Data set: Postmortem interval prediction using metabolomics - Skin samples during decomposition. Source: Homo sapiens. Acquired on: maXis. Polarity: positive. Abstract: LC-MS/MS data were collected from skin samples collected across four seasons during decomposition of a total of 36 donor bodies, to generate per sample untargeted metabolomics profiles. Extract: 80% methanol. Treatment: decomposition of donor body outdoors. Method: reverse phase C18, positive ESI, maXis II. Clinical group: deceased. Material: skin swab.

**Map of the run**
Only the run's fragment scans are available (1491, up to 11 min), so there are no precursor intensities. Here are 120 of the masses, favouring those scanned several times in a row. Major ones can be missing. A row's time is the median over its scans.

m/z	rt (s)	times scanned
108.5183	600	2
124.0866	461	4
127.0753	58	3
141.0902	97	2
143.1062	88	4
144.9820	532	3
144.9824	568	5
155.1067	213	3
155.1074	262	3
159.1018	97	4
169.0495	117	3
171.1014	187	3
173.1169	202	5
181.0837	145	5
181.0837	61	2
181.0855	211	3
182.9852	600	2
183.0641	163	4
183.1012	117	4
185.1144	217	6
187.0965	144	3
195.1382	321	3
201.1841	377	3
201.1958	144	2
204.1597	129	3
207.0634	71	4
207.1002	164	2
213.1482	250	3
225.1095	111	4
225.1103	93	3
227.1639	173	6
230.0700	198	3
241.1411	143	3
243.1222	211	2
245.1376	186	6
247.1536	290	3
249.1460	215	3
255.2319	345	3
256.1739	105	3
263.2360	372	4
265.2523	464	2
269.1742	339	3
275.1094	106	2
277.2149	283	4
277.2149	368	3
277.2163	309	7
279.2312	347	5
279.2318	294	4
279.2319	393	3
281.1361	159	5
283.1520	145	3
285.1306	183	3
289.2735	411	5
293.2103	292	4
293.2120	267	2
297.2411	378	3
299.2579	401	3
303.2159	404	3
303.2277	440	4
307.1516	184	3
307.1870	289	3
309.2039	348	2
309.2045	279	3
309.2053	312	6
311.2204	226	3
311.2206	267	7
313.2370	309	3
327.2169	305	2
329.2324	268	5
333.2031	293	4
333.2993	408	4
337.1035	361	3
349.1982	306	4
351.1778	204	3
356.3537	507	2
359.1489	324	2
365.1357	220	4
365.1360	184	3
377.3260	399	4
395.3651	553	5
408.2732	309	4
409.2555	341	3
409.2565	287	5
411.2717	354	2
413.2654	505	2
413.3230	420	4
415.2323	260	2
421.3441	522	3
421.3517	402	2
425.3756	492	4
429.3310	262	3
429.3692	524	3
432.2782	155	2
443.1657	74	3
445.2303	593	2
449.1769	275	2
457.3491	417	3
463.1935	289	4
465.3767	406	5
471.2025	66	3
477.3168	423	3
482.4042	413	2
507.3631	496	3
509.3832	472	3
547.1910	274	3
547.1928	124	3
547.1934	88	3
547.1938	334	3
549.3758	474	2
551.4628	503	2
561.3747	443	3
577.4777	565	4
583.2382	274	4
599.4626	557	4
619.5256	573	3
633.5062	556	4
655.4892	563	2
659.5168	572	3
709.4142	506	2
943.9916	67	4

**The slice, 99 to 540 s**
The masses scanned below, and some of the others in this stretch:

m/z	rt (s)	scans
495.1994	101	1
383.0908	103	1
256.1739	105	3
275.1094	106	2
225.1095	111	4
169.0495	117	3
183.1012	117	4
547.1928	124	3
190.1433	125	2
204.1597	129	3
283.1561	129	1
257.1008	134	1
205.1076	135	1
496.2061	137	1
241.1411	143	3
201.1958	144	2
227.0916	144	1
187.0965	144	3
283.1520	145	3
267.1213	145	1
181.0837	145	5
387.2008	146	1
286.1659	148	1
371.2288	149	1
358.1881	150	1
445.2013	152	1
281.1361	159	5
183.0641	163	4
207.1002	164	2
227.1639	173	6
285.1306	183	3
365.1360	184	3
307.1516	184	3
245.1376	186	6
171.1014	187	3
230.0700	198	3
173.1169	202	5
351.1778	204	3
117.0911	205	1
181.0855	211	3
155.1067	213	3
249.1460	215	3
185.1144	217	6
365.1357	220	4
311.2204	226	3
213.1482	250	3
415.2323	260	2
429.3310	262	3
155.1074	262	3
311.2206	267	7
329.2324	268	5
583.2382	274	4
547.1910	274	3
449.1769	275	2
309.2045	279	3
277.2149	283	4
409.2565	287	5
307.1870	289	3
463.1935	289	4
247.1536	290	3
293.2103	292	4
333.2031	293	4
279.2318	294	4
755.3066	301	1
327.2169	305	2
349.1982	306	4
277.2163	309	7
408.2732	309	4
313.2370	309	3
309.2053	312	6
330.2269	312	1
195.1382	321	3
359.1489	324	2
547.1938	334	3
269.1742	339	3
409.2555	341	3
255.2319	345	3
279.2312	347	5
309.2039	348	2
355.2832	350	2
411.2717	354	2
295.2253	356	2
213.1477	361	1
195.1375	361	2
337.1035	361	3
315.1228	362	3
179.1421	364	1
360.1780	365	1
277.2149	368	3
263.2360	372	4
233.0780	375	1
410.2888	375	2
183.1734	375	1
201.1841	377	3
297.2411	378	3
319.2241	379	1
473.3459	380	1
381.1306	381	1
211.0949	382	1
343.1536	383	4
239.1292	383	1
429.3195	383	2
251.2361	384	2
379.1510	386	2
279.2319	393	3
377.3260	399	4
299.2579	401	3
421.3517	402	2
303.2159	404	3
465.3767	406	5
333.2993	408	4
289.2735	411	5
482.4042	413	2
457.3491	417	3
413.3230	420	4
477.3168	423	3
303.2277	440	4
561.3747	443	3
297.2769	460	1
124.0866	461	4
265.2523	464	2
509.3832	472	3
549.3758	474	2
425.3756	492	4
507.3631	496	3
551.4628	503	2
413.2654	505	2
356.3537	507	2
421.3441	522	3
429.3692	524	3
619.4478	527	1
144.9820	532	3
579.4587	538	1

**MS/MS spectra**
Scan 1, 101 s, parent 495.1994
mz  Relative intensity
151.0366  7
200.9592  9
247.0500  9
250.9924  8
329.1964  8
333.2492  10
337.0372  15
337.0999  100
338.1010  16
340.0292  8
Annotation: No annotation.

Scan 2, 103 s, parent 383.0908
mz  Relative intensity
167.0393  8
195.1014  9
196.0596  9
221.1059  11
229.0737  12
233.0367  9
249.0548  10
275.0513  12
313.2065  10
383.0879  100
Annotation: Candidate ion formulas, none certain: C16H19N2O7S+, score 0.10.

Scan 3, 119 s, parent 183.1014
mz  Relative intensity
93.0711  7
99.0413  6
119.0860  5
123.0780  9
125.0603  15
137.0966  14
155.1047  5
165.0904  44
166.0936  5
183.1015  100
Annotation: Ion C10H15O3+, likely [M+H]+ of C10H14O3; structure open. (p = 0.92)

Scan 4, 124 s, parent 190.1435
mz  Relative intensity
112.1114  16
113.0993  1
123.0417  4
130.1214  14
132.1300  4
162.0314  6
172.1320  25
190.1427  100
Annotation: Ion C9H20NO3+, likely [M+H]+ of C9H19NO3; structure open. (p = 0.95). Class: Carboxylic acids and derivatives.
Chance of each structure for C9H19NO3 [M+H]+:
CCCCCC(O)C(N)CC(=O)O (in silico) (7%)
CCCCC(O)CC(N)CC(=O)O (in silico) (3%)
other (90%)

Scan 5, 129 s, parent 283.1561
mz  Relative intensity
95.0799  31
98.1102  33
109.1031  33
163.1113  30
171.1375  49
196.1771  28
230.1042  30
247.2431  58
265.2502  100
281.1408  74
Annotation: Unknown.

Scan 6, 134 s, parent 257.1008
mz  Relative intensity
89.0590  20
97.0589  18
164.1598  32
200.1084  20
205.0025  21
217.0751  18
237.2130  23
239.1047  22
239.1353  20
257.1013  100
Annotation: Fragments with one fitting formula: 89.0590 C4H9O2+.

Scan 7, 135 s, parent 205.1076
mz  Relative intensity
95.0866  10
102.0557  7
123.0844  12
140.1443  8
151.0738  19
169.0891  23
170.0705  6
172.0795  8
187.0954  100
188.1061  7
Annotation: Ion formula probably C9H17O5+. Another ion of the same compound would help confirm this. (p = 0.78)

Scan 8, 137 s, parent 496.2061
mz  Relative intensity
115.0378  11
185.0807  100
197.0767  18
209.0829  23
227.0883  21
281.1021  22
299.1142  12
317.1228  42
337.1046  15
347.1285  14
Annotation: Ion formula C20H34NO13+; adduct and structure open. A better scan would help confirm this. (p = 0.96)

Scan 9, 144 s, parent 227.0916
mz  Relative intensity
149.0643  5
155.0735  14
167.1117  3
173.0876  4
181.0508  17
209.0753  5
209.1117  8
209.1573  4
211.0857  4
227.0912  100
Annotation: Neutral losses: C2H6O to 181.0508. Ion formula C11H15O5+; adduct and structure open. A better scan would help confirm this.

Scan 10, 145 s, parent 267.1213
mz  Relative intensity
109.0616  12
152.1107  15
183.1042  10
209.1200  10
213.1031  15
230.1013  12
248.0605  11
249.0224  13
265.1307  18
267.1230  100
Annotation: Ion formula probably C14H19O5+. A better scan would help confirm this.

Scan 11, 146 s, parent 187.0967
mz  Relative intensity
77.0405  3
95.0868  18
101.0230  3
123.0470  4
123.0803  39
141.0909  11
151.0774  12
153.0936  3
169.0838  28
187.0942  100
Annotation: Neutral losses: 2 H2O to 151.0774, CH2O2 to 141.0909, CH2O2 + H2O to 123.0803. Fragments with one fitting formula: 95.0868 C7H11+.

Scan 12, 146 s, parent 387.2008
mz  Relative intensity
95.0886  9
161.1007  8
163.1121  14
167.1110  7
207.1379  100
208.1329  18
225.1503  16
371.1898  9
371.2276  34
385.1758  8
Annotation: Neutral losses: C6H10O5 to 225.1503, C6H12O6 to 207.1379. Peaks explained: 225.1503 C13H21O3+, 207.1379 C13H19O2+. Ion formula probably C19H31O8+. (p = 0.63).
Chance of each structure for C19H30O8 [M+H]+:
Macarangioside D, CC(C=CC1C(CO)=CC(=O)CC1(C)C)OC1OC(CO)C(O)C(O)C1O (7%)
Apocynoside I, CC(O)C=CC1C(COC2OC(CO)C(O)C(O)C2O)=CC(=O)CC1(C)C (5%)
CC1=CC(=O)C(OC2OC(CO)C(O)C(O)C2O)C(C)(C)C1C=CC(C)O (4%)
other (84%)

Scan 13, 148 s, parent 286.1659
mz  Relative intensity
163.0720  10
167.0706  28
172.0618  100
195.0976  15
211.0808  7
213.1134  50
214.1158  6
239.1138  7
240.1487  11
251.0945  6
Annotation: Ion C14H24NO5+, likely [M+H]+ of C14H23NO5; structure open. A better scan would help confirm this. (p = 0.90)

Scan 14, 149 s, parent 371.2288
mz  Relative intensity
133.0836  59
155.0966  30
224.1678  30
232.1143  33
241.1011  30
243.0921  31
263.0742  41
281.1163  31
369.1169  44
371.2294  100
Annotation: Ion formula probably C16H35O9+. A better scan would help confirm this. Some main peaks are unassigned, so the spectrum may be mixed.

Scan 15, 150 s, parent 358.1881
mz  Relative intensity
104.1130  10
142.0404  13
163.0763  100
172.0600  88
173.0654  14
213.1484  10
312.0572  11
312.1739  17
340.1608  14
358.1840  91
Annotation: Ion formula probably C17H28NO7+. A better scan would help confirm this. (p = 0.74)

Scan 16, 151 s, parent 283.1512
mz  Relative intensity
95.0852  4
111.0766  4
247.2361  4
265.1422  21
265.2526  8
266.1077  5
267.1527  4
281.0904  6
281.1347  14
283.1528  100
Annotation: Neutral losses: H2O to 265.1422. Ion formula probably C15H23O5+. A better scan would help confirm this.

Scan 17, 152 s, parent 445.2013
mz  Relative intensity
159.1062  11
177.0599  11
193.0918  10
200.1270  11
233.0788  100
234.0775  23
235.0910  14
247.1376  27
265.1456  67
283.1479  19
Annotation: Neutral losses: C6H10O5 to 283.1479. Ion C21H33O10+, likely [M+H]+ of C21H32O10; structure open. A better scan would help confirm this. (p = 0.74).
Chance of each structure for C21H32O10 [M+H]+:
dihydrophaseic acid 4-O-glucoside, CC(C=CC1(O)C2(C)COC1(C)CC(OC1OC(CO)C(O)C(O)C1O)C2)=CC(=O)O (15%)
other (85%)

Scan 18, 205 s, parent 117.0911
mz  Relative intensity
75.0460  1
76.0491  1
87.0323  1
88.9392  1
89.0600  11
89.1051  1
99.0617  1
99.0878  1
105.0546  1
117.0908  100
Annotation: Ion C6H13O2+, likely [M+H]+ of C6H12O2; structure open. (p = 0.95).
Chance of each structure for C6H12O2 [M+H]+:
Butyl acetate, CCCCOC(C)=O (43%)
ethyl butanoate, CCCC(=O)OCC (14%)
3-ethoxy-2-methyloxetane, CCOC1COC1C (10%)
other (33%)

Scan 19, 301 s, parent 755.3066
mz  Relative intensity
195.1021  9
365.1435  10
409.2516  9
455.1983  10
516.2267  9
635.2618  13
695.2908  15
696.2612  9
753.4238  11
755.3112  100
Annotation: Neutral losses: C2H4O2 to 695.2908.

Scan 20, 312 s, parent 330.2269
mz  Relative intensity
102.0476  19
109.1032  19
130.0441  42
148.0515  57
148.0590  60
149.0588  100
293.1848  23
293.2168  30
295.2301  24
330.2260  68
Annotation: Tentatively glutamate dodecanoic acid, CCCCCCCCCCCC(=O)NC(CCC(=O)O)C(=O)O or a related isomer (C17H31NO5, [M+H]+). (p = 0.70). Class: Carboxylic acids and derivatives. A better scan would help confirm this.
Chance of each structure for C17H31NO5 [M+H]+:
glutamate dodecanoic acid, CCCCCCCCCCCC(=O)NC(CCC(=O)O)C(=O)O (18%)
other (82%)

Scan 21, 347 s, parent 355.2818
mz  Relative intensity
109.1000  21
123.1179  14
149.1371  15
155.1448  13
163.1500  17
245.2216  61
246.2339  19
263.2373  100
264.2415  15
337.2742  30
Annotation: Assigned ions: 337.2742 C21H37O3+, 263.2373 C18H31O+, 163.1500 C12H19+, 109.1000 C8H13+. Ion C21H39O4+, likely [M+H]+ of C21H38O4; structure open. (p = 0.91)

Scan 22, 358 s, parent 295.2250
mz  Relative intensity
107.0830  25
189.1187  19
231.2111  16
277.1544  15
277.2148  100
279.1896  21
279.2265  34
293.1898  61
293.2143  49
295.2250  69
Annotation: Neutral losses: H2O to 277.2148, CH2O2 + H2O to 231.2111. Ion formula C18H31O3+; adduct and structure open. Some main peaks are unassigned, so the spectrum may be mixed.

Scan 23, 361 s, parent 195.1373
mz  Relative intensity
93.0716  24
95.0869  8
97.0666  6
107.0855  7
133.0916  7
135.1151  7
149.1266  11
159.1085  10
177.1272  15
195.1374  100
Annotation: Neutral losses: H2O to 177.1272. Ion C12H19O2+, likely [M+H]+ of C12H18O2; structure open. (p = 0.87).
Chance of each structure for C12H18O2 [M+H]+:
C=C(C)C1CC=C(C)C(OC(C)=O)C1 (10%)
3-(2-methylcyclohex-3-en-1-yl)prop-1-en-2-yl acetate, C=C(CC1CCC=CC1C)OC(C)=O (5%)
3-methyl-3-(2-oxocyclopentyl)cyclohexan-1-one, CC1(C2CCCC2=O)CCCC(=O)C1 (5%)
3,3,3a-trimethyl-4,5,6,7a-tetrahydro-2H-indene-1,7-dione, CC1(C)CC(=O)C2C(=O)CCCC21C (4%)
other (76%)

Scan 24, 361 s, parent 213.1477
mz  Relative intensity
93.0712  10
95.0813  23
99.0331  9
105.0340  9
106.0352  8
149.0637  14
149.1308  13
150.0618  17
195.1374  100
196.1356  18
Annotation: Neutral losses: H2O to 195.1374, CH2O2 + H2O to 149.1308. Ion C12H21O3+, likely [M+H]+ of C12H20O3; structure open. (p = 0.77)

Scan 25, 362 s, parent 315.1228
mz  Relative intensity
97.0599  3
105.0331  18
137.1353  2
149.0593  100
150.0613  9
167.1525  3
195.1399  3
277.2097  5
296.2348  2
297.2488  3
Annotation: [M+H]+ of C18H18O5, probably Diethylene glycol dibenzoate, O=C(OCCOCCOC(=O)c1ccccc1)c1ccccc1. A better scan would help confirm this. (p = 0.87).
Chance of each structure for C18H18O5 [M+H]+:
Diethylene glycol dibenzoate, O=C(OCCOCCOC(=O)c1ccccc1)c1ccccc1 (87%)
other (13%)

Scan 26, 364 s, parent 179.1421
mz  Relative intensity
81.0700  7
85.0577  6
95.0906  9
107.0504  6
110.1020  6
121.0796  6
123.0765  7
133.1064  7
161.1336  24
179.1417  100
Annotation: Peaks explained: 161.1336 C12H17+, 107.0504 C7H7O+, 81.0700 C6H9+. Ion C12H19O+, likely [M+H]+ of C12H18O; structure open.

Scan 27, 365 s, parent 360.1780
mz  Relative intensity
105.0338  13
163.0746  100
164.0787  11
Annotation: Tentatively Di(propylene glycol) dibenzoate, CC(COCC(C)OC(=O)c1ccccc1)OC(=O)c1ccccc1 (C20H22O5, [M+NH4]+). (p = 0.63).
Chance of each structure for C20H22O5 [M+NH4]+:
Di(propylene glycol) dibenzoate, CC(COCC(C)OC(=O)c1ccccc1)OC(=O)c1ccccc1 (63%)
2-(2-benzoyloxypropoxy)propyl benzoate, CC(COC(=O)c1ccccc1)OCC(C)OC(=O)c1ccccc1 (14%)
2-(1-benzoyloxypropan-2-yloxy)propyl benzoate, CC(COC(=O)c1ccccc1)OC(C)COC(=O)c1ccccc1 (6%)
3-(3-benzoyloxypropoxy)propyl benzoate, O=C(OCCCOCCCOC(=O)c1ccccc1)c1ccccc1 (4%)
other (13%)

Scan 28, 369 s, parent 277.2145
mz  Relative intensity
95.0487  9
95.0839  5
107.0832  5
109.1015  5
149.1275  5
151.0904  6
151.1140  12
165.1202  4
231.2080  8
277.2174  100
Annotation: Neutral losses: CH2O2 to 231.2080. Assigned product ions: 109.1015 C8H13+, 95.0839 C7H11+, 95.0487 C6H7O+. Ion formula probably C18H29O2+.

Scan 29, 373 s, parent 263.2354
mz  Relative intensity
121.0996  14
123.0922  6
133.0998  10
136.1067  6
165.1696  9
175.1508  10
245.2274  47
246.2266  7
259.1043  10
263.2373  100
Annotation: Ion formula C18H31O+; adduct and structure open. Possibly formed in the source. (p = 0.97)

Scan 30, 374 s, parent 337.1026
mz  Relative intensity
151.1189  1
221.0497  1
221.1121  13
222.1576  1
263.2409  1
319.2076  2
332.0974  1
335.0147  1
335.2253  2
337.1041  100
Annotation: Ion formula probably C18H18NaO5+. Another ion of the same compound would help confirm this.

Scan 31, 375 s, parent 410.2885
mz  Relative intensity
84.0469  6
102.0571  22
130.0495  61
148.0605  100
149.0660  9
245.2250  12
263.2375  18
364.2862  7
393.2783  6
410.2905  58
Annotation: Peaks explained: 364.2862 C22H38NO3+, 263.2375 C18H31O+, 245.2250 C18H29+, 148.0605 C5H10NO4+, 130.0495 C5H8NO3+. Ion C23H40NO5+, likely [M+H]+ of C23H39NO5; structure open. (p = 0.90)

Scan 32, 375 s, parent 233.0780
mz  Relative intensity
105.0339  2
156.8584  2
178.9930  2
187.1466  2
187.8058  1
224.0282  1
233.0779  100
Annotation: Ion formula C11H14NaO4+; adduct and structure open. Another ion of the same compound would help confirm this.

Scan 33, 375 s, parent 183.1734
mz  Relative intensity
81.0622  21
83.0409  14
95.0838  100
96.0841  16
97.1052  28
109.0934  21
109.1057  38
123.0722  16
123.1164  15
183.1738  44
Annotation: Ion formula C12H23O+; adduct and structure open. A better scan would help confirm this. Some main peaks are unassigned, so the spectrum may be mixed.

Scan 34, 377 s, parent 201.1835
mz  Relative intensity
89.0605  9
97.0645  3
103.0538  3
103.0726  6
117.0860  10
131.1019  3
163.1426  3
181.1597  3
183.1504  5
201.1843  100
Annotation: Ion formula probably C12H25O2+.

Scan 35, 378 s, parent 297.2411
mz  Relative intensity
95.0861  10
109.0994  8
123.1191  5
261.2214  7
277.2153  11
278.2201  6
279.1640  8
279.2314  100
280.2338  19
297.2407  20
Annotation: Neutral losses: H2O to 279.2314. Ion C18H33O3+, likely [M+H]+ of C18H32O3; structure open. (p = 0.89)

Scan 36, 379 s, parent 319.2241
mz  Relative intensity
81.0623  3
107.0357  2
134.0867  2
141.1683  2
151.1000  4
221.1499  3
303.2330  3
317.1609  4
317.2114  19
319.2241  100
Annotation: Appears at about the same time as scan 35, and the two masses fit one molecule, C18H32O3, as [M+H]+ there and [M+Na]+ here. The ion is then C18H32NaO3+.

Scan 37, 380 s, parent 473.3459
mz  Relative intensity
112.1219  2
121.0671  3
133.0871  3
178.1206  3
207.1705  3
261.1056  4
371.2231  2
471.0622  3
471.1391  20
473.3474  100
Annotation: Ion formula probably C26H49O7+. A better scan would help confirm this.

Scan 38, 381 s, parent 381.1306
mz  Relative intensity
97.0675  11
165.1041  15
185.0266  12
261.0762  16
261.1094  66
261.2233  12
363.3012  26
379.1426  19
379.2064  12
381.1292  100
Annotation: Ion formula probably C20H22NaO6+. A better scan would help confirm this.

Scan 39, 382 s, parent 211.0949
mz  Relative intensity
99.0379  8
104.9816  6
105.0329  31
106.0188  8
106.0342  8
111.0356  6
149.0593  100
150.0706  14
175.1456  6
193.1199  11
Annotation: [M+H]+ of C11H14O4, probably 2-(2-Hydroxyethoxy)ethyl benzoate, O=C(OCCOCCO)c1ccccc1. A better scan would help confirm this. (p = 0.77).
Chance of each structure for C11H14O4 [M+H]+:
2-(2-Hydroxyethoxy)ethyl benzoate, O=C(OCCOCCO)c1ccccc1 (77%)
other (23%)

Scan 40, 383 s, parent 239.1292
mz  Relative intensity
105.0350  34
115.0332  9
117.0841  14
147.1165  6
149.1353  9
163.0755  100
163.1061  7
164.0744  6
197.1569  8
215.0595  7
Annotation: Ion C13H19O4+, likely [M+H]+ of C13H18O4; structure open. (p = 0.93). Class: Benzene and substituted derivatives. A better scan would help confirm this.
Chance of each structure for C13H18O4 [M+H]+:
1-(2-hydroxypropoxy)propan-2-yl benzoate, CC(O)COCC(C)OC(=O)c1ccccc1 (17%)
1-(1-hydroxypropan-2-yloxy)propan-2-yl benzoate, CC(CO)OCC(C)OC(=O)c1ccccc1 (8%)
2-(2-hydroxypropoxy)propyl benzoate, CC(O)COC(C)COC(=O)c1ccccc1 (8%)
3-(3-hydroxypropoxy)propyl benzoate, O=C(OCCCOCCCO)c1ccccc1 (5%)
2-(1-hydroxypropan-2-yloxy)propyl benzoate, CC(CO)OC(C)COC(=O)c1ccccc1 (4%)
other (58%)

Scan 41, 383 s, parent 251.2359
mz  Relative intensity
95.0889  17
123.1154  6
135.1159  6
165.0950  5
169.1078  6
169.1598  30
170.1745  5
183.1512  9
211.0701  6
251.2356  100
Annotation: Ion formula probably C17H31O+. A better scan would help confirm this.

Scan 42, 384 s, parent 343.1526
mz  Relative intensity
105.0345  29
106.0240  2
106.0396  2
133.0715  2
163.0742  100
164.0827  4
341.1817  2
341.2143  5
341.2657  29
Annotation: Tentatively Di(propylene glycol) dibenzoate, CC(COCC(C)OC(=O)c1ccccc1)OC(=O)c1ccccc1 (C20H22O5, [M+H]+). (p = 0.52).
Chance of each structure for C20H22O5 [M+H]+:
Di(propylene glycol) dibenzoate, CC(COCC(C)OC(=O)c1ccccc1)OC(=O)c1ccccc1 (52%)
3-(3-benzoyloxypropoxy)propyl benzoate, O=C(OCCCOCCCOC(=O)c1ccccc1)c1ccccc1 (9%)
2-(2-benzoyloxypropoxy)propyl benzoate, CC(COC(=O)c1ccccc1)OCC(C)OC(=O)c1ccccc1 (7%)
other (32%)

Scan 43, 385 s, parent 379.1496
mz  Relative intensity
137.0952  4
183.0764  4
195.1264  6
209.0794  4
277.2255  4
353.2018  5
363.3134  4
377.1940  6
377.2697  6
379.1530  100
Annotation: Ion formula C21H24NaO5+; adduct and structure open. Another ion of the same compound would help confirm this.

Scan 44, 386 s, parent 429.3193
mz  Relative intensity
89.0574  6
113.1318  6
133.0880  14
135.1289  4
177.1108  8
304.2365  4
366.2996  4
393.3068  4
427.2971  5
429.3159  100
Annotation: Ion formula C22H46NaO6+; adduct and structure open. Another ion of the same compound would help confirm this.

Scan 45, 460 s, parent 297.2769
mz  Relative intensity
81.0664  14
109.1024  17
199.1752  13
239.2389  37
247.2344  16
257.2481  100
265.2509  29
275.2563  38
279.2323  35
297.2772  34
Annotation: Neutral losses: CH4O to 265.2509. Peaks explained: 265.2509 C18H33O+, 257.2481 C16H33O2+, 239.2389 C16H31O+, 109.1024 C8H13+. Ion formula probably C19H37O2+. (p = 0.58)

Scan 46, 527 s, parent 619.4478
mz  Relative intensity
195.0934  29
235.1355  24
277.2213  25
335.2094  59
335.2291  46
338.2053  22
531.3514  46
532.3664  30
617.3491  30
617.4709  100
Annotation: Unknown.

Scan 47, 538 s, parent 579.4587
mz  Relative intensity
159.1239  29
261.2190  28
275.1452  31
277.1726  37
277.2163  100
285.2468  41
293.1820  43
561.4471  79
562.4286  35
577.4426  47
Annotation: Neutral losses: H2O to 561.4471.

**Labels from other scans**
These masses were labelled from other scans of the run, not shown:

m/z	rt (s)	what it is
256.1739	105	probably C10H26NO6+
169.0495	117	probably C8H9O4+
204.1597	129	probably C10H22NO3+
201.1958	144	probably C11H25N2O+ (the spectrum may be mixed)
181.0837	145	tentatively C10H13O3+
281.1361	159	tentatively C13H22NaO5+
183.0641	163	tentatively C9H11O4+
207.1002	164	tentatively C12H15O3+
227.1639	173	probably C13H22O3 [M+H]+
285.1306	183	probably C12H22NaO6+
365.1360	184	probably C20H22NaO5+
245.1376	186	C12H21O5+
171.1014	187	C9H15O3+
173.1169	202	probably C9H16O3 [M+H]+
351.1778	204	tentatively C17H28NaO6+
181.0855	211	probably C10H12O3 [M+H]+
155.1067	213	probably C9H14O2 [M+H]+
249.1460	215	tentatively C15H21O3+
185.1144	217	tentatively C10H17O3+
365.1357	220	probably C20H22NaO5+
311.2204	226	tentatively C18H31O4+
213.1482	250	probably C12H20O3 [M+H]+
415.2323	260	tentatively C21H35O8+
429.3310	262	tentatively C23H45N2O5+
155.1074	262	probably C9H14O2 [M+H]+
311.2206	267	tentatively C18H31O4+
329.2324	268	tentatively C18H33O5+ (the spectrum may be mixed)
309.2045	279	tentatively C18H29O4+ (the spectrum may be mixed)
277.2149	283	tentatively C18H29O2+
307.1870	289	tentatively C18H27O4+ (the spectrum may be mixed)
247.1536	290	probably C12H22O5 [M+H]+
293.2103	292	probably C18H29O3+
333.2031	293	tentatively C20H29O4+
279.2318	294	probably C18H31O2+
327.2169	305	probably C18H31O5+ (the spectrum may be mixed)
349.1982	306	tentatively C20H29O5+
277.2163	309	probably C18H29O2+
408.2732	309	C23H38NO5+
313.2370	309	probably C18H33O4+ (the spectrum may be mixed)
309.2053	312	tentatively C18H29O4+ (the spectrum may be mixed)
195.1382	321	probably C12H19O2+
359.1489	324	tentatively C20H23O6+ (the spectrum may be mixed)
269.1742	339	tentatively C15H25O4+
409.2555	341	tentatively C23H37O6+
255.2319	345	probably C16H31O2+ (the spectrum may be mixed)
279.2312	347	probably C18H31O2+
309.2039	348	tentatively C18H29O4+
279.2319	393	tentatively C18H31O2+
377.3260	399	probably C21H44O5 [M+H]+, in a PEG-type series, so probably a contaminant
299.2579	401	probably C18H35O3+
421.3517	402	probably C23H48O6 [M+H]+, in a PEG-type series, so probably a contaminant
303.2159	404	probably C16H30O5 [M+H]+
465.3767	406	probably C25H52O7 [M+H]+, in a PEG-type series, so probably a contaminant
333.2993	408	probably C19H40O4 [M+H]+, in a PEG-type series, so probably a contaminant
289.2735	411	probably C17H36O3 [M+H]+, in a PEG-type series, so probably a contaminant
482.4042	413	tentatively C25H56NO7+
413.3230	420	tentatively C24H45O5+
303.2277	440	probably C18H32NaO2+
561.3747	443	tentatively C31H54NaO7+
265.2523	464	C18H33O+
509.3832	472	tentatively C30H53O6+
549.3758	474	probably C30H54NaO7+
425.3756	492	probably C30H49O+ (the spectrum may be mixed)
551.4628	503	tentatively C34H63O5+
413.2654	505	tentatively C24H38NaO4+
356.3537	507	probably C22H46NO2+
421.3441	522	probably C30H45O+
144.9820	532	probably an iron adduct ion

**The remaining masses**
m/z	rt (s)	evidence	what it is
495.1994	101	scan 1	unknown
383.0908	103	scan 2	unknown
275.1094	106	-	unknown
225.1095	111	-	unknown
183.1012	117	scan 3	probably C10H14O3 [M+H]+
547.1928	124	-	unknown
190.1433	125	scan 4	probably C9H19NO3 [M+H]+
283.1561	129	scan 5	unknown
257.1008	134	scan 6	unknown
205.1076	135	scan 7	tentatively C9H17O5+
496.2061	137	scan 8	probably C20H34NO13+
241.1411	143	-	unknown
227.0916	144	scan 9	probably C11H15O5+
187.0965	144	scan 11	unknown
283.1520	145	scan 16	tentatively C15H23O5+
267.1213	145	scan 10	tentatively C14H19O5+
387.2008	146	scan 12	tentatively C19H31O8+
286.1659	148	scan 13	probably C14H23NO5 [M+H]+
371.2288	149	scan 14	tentatively C16H35O9+ (the spectrum may be mixed)
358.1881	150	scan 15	tentatively C17H28NO7+
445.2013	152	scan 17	probably C21H32O10 [M+H]+
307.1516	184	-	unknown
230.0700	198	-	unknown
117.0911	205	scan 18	probably C6H12O2 [M+H]+
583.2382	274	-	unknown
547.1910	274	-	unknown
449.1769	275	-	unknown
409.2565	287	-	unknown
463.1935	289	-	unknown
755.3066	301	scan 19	unknown
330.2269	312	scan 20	tentatively glutamate dodecanoic acid or an isomer, C17H31NO5 [M+H]+
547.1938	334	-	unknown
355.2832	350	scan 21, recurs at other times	probably C21H38O4 [M+H]+ (perhaps background, or a peak's tail)
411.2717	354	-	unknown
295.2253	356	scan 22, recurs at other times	probably C18H31O3+ (the spectrum may be mixed) (perhaps background, or a peak's tail)
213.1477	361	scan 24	probably C12H20O3 [M+H]+
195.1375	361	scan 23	probably C12H18O2 [M+H]+
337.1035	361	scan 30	tentatively C18H18NaO5+
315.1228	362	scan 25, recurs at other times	likely Diethylene glycol dibenzoate, C18H18O5 [M+H]+, usually a lab contaminant (perhaps background, or a peak's tail)
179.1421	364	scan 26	probably C12H18O [M+H]+
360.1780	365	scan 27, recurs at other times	tentatively Di(propylene glycol) dibenzoate, C20H22O5 [M+NH4]+, usually a lab contaminant (perhaps background, or a peak's tail)
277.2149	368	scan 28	tentatively C18H29O2+
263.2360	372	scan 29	C18H31O+
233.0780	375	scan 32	probably C11H14NaO4+
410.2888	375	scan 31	probably C23H39NO5 [M+H]+
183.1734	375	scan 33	probably C12H23O+ (the spectrum may be mixed)
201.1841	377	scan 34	tentatively C12H25O2+
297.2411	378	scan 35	probably C18H32O3 [M+H]+
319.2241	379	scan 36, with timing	probably [M+Na]+ of the molecule that gives 297.2411 (C18H32O3)
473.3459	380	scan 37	tentatively C26H49O7+
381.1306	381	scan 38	tentatively C20H22NaO6+
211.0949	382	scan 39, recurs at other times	likely 2-(2-Hydroxyethoxy)ethyl benzoate, C11H14O4 [M+H]+, usually a lab contaminant (perhaps background, or a peak's tail)
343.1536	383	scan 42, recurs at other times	tentatively Di(propylene glycol) dibenzoate, C20H22O5 [M+H]+, usually a lab contaminant (perhaps background, or a peak's tail)
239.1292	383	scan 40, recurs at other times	probably C13H18O4 [M+H]+ (perhaps background, or a peak's tail)
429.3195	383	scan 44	probably C22H46NaO6+
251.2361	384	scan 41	tentatively C17H31O+
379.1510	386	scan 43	probably C21H24NaO5+
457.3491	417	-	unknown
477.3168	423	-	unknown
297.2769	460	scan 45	tentatively C19H37O2+
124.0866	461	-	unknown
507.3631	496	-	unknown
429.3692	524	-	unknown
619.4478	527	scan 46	unknown
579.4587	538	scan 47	unknown

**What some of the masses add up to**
- At 378 s, 2 masses probably come from one molecule, C18H32O3: 297.2411 [M+H]+ and 319.2241 [M+Na]+.